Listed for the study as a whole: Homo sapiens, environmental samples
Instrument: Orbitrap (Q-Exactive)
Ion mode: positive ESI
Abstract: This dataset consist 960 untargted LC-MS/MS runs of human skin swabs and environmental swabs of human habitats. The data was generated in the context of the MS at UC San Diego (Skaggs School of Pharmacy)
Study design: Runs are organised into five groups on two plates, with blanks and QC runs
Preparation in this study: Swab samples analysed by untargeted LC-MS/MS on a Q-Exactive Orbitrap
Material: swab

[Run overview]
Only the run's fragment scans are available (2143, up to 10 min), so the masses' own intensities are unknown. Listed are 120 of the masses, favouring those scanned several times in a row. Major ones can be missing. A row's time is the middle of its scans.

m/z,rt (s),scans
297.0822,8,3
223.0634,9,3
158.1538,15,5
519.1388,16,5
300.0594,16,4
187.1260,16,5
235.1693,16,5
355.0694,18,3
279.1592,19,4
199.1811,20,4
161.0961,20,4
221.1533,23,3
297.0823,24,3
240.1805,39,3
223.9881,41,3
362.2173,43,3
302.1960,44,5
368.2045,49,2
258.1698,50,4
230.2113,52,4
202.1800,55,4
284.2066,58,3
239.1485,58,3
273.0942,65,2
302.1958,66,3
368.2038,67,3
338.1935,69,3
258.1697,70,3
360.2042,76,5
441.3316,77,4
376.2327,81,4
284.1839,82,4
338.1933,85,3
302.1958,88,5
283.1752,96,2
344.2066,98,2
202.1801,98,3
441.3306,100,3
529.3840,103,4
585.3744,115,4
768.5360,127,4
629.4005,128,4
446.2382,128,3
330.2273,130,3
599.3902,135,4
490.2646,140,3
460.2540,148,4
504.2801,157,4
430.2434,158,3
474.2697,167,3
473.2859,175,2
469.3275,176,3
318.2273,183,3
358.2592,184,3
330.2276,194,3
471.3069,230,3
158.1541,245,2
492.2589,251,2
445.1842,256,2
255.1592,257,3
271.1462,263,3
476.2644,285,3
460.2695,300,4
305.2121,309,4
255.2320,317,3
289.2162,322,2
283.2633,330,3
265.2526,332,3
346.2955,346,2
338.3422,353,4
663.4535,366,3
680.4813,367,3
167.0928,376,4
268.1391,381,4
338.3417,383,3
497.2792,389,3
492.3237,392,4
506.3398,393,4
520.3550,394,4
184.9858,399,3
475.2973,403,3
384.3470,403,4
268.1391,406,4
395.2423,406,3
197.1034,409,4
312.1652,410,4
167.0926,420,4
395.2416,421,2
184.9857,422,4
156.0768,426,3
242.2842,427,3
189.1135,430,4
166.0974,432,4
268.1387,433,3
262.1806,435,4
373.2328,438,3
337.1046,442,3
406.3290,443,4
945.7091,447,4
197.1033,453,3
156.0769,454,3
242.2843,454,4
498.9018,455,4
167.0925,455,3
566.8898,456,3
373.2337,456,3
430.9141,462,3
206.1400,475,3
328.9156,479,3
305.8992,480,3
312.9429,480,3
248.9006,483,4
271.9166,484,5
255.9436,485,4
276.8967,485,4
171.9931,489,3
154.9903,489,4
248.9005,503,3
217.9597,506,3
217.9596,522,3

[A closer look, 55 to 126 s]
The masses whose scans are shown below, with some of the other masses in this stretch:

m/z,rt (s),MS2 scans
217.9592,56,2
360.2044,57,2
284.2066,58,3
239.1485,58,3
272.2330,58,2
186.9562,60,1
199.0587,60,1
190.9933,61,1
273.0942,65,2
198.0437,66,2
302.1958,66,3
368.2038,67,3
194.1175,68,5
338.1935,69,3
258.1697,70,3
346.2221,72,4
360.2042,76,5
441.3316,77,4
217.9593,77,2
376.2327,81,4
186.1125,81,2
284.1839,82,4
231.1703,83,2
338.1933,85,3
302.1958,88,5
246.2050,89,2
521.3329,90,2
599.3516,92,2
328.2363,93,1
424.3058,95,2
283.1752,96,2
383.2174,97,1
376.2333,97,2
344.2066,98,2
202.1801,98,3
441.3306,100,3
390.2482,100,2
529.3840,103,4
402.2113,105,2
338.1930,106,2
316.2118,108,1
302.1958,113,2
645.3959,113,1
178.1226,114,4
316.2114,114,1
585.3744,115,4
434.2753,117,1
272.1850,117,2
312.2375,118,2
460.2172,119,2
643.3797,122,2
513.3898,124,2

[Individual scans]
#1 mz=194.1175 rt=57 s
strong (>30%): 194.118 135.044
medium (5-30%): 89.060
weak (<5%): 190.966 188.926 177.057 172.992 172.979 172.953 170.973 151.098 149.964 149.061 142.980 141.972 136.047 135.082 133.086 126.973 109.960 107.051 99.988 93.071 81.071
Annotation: Composition C11H16NO2+; not identified further. (p = 0.99).
Peak assignments:
m/z 194.118 precursor
m/z 135.044 C8H7O2+ (loss of C3H9N)

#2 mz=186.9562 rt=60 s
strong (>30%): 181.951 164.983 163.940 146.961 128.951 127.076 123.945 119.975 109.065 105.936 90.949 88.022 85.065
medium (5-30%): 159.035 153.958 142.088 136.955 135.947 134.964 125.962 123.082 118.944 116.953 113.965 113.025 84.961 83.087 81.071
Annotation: Probably not a sample metabolite as such: iron adduct ion, FeC4H5NO4+. A better scan would help confirm this. (p = 0.86)

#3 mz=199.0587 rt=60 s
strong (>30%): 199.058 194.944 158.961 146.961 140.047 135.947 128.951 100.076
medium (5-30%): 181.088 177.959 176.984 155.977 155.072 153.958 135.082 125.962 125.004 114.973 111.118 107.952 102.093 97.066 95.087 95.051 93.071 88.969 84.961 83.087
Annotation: By mass alone: 97.066 C6H9O+.

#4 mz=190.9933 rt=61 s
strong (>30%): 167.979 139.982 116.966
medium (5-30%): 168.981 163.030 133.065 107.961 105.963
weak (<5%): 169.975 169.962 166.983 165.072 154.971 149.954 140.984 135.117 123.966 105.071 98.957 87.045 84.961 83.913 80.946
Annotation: Likely inorganic or metal-containing ion. (p = 0.80)

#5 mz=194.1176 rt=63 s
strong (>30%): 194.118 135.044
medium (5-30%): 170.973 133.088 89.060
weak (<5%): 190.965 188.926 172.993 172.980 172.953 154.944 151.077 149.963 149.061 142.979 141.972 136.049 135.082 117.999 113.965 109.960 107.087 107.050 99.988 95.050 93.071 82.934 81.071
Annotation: Composition C11H16NO2+; not identified further. (p = 0.99).
Peak assignments:
m/z 194.118 precursor
m/z 135.044 C8H7O2+ (loss of C3H9N)
m/z 107.050 C7H7O+ (loss of C4H9NO)

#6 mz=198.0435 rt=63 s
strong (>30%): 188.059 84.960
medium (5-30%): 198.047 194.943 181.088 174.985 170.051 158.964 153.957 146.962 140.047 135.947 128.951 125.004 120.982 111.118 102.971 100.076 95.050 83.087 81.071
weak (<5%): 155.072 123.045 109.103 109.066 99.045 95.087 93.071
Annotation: By mass alone: 100.076 C5H10NO+, 95.050 C6H7O+.

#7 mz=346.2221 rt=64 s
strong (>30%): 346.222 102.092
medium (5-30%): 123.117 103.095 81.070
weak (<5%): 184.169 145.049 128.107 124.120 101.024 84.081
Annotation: Ion C17H32NO6+, likely [M+H]+ of C17H31NO6; structure open. (p = 0.99).
Peak assignments:
m/z 346.222 precursor
m/z 145.049 C6H9O4+
m/z 102.092 C5H12NO+
m/z 81.070 C6H9+
Candidates for C17H31NO6 [M+H]+, with the chance of each:
CC1(C)CC(OC(=O)CCC(=O)OCCO)CC(C)(C)N1CCO (in silico), p=16%
CC1(C)CC(OCCOC(=O)CCC(=O)O)CC(C)(C)N1CCO (in silico), p=5%
not listed, p=79%

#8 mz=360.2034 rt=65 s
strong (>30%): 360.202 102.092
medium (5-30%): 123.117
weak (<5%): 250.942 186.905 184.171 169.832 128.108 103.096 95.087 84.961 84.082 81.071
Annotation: Ion C17H30NO7+, likely [M+H]+ of C17H29NO7; structure open. (p = 0.92).
Peak assignments:
m/z 360.202 precursor
m/z 128.108 C7H14NO+
m/z 102.092 C5H12NO+
Candidates for C17H29NO7 [M+H]+, with the chance of each:
CC1(C)CC(OC(=O)CC(CC(=O)O)C(=O)O)CC(C)(C)N1CCO (in silico), p=13%
not listed, p=87%

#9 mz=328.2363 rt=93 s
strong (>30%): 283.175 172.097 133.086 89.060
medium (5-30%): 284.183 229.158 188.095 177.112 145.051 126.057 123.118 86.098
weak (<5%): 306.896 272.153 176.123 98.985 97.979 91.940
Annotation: By mass alone: 89.060 C4H9O2+.

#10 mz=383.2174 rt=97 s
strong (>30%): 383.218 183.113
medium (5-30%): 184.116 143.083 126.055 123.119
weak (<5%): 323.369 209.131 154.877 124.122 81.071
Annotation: Formula candidates: C19H31N2O6+, score 0.15.

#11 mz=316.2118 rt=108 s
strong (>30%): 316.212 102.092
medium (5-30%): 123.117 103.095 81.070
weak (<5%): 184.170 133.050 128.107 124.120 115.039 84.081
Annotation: Composition C16H30NO5+; not identified further. (p = 0.96). Class: Fatty Acyls.
Peak assignments:
m/z 316.212 precursor
m/z 115.039 C5H7O3+
m/z 102.092 C5H12NO+
m/z 81.070 C6H9+

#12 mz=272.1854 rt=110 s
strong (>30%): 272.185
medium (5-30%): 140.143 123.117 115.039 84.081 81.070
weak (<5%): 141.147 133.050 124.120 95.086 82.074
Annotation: Composition C14H26NO4+; not identified further. (p = 1.00).
Peak assignments:
m/z 272.185 precursor
m/z 140.143 C9H18N+
m/z 133.050 C5H9O4+
m/z 115.039 C5H7O3+
m/z 95.086 C7H11+
m/z 84.081 C5H10N+
m/z 81.070 C6H9+

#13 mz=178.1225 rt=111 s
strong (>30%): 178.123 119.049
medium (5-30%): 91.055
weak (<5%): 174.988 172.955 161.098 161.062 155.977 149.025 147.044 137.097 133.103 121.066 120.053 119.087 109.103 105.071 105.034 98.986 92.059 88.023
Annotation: Composition C11H16NO+; not identified further. (p = 1.00).
Peak assignments:
m/z 178.123 precursor
m/z 119.049 C8H7O+ (loss of C3H9N)
m/z 91.055 C7H7+ (loss of C4H9NO)

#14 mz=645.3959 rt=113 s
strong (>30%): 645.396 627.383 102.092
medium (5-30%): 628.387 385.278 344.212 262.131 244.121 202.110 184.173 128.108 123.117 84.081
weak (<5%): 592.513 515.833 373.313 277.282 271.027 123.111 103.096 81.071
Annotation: By mass alone: 102.092 C5H12NO+, 84.081 C5H10N+.

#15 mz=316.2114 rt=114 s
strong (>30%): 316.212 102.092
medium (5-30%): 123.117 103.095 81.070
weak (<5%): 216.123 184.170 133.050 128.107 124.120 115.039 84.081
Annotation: Ion C16H30NO5+, likely [M+H]+ of C16H29NO5; structure open. (p = 0.92). Class: Fatty Acyls.
Peak assignments:
m/z 316.212 precursor
m/z 115.039 C5H7O3+
m/z 102.092 C5H12NO+
m/z 81.070 C6H9+
Candidates for C16H29NO5 [M+H]+, with the chance of each:
COC(=O)CCC(=O)OCCN1C(C)(C)CC(O)CC1(C)C, p=11%
CC1(C)CC(OC(=O)CCCC(=O)O)CC(C)(C)N1CCO (in silico), p=3%
COC(=O)CCC(=O)OC1CC(C)(C)N(CCO)C(C)(C)C1 (in silico), p=3%
not listed, p=83%

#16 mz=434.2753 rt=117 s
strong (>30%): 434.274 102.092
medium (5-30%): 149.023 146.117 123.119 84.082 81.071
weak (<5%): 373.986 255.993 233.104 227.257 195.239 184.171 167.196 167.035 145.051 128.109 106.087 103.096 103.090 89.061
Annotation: Formula candidates: C21H40NO8+, score 0.46. By mass alone: 102.092 C5H12NO+.

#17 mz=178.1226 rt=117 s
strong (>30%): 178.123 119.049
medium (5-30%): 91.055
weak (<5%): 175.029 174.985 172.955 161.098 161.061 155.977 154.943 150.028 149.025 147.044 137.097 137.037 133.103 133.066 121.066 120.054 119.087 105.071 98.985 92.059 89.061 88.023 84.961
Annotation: Composition C11H16NO+; not identified further. (p = 1.00).
Peak assignments:
m/z 178.123 precursor
m/z 119.049 C8H7O+ (loss of C3H9N)
m/z 91.055 C7H7+ (loss of C4H9NO)

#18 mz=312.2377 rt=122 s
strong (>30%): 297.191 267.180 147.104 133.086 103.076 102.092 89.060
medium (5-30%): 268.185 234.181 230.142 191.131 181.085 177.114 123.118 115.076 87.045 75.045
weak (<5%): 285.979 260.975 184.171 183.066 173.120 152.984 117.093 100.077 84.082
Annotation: Composition C14H34NO6+; not identified further. (p = 0.94).
Peak assignments:
m/z 267.180 C12H27O6+ (loss of C2H7N)
m/z 133.086 C6H13O3+
m/z 115.076 C6H11O2+
m/z 103.076 C5H11O2+
m/z 89.060 C4H9O2+
m/z 75.045 C3H7O2+

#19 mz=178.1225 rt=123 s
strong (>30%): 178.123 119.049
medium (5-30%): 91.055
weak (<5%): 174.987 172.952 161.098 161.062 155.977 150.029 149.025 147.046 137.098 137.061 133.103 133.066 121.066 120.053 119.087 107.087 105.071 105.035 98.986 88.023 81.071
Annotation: Composition C11H16NO+; not identified further. (p = 1.00).
Peak assignments:
m/z 178.123 precursor
m/z 119.049 C8H7O+ (loss of C3H9N)
m/z 91.055 C7H7+ (loss of C4H9NO)

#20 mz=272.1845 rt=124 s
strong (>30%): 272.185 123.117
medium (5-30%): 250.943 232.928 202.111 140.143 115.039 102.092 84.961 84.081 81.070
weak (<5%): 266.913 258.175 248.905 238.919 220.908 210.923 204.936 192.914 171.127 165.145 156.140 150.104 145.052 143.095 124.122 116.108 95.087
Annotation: Ion C14H26NO4+, likely [M+H]+ of C14H25NO4; structure open. (p = 0.73).
Peak assignments:
m/z 272.185 precursor
m/z 140.143 C9H18N+
m/z 116.108 C6H14NO+
m/z 115.039 C5H7O3+
m/z 102.092 C5H12NO+
m/z 95.087 C7H11+
m/z 84.081 C5H10N+
m/z 81.070 C6H9+
Candidates for C14H25NO4 [M+H]+, with the chance of each:
CC1(C)CC(OC(=O)CCCC(=O)O)CC(C)(C)N1, p=34%
COC(=O)CCC(=O)OC1CC(C)(C)NC(C)(C)C1, p=21%
CC(CC(=O)OC1CC(C)(C)NC(C)(C)C1)C(=O)O, p=4%
not listed, p=41%

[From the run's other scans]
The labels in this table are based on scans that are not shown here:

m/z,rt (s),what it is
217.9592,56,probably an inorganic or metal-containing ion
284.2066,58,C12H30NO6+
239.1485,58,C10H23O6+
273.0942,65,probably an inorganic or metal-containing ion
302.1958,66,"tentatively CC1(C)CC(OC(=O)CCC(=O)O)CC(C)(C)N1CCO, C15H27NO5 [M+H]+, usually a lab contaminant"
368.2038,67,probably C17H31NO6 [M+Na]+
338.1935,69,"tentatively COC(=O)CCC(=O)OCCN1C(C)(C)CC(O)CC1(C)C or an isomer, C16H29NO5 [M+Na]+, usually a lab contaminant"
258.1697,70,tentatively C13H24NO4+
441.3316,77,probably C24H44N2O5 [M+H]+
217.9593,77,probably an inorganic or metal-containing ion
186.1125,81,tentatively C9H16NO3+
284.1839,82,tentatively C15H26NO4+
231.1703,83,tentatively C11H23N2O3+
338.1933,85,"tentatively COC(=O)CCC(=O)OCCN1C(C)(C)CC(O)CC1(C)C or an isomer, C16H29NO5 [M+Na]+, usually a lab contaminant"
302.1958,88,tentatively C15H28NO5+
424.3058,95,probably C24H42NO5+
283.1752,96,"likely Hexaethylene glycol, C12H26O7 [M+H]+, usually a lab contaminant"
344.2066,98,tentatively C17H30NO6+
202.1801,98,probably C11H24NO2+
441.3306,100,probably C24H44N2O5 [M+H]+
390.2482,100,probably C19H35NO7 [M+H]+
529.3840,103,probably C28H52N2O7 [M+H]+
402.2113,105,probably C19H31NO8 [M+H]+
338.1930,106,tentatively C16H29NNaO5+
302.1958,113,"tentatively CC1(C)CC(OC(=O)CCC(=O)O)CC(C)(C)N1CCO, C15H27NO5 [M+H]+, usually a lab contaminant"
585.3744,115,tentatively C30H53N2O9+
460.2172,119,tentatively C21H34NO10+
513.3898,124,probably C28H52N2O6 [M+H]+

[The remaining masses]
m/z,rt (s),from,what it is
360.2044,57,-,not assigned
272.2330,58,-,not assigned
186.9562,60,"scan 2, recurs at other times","probably an iron adduct ion (perhaps background, or a peak's tail)"
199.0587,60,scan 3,not assigned
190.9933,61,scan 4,probably an inorganic or metal-containing ion
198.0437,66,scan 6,not assigned
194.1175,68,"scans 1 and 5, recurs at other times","C11H16NO2+ (perhaps background, or a peak's tail)"
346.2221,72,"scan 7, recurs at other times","probably C17H31NO6 [M+H]+ (perhaps background, or a peak's tail)"
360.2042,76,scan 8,probably C17H29NO7 [M+H]+
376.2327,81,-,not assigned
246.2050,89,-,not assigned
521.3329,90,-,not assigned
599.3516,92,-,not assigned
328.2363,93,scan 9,not assigned
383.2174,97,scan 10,not assigned
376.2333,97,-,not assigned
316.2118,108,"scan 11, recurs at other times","C16H30NO5+ (perhaps background, or a peak's tail)"
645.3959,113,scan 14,not assigned
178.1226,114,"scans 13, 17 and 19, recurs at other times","C11H16NO+ (perhaps background, or a peak's tail)"
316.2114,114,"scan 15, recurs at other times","probably C16H29NO5 [M+H]+ (perhaps background, or a peak's tail)"
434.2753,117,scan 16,not assigned
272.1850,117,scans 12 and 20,probably C14H25NO4 [M+H]+
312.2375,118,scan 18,C14H34NO6+
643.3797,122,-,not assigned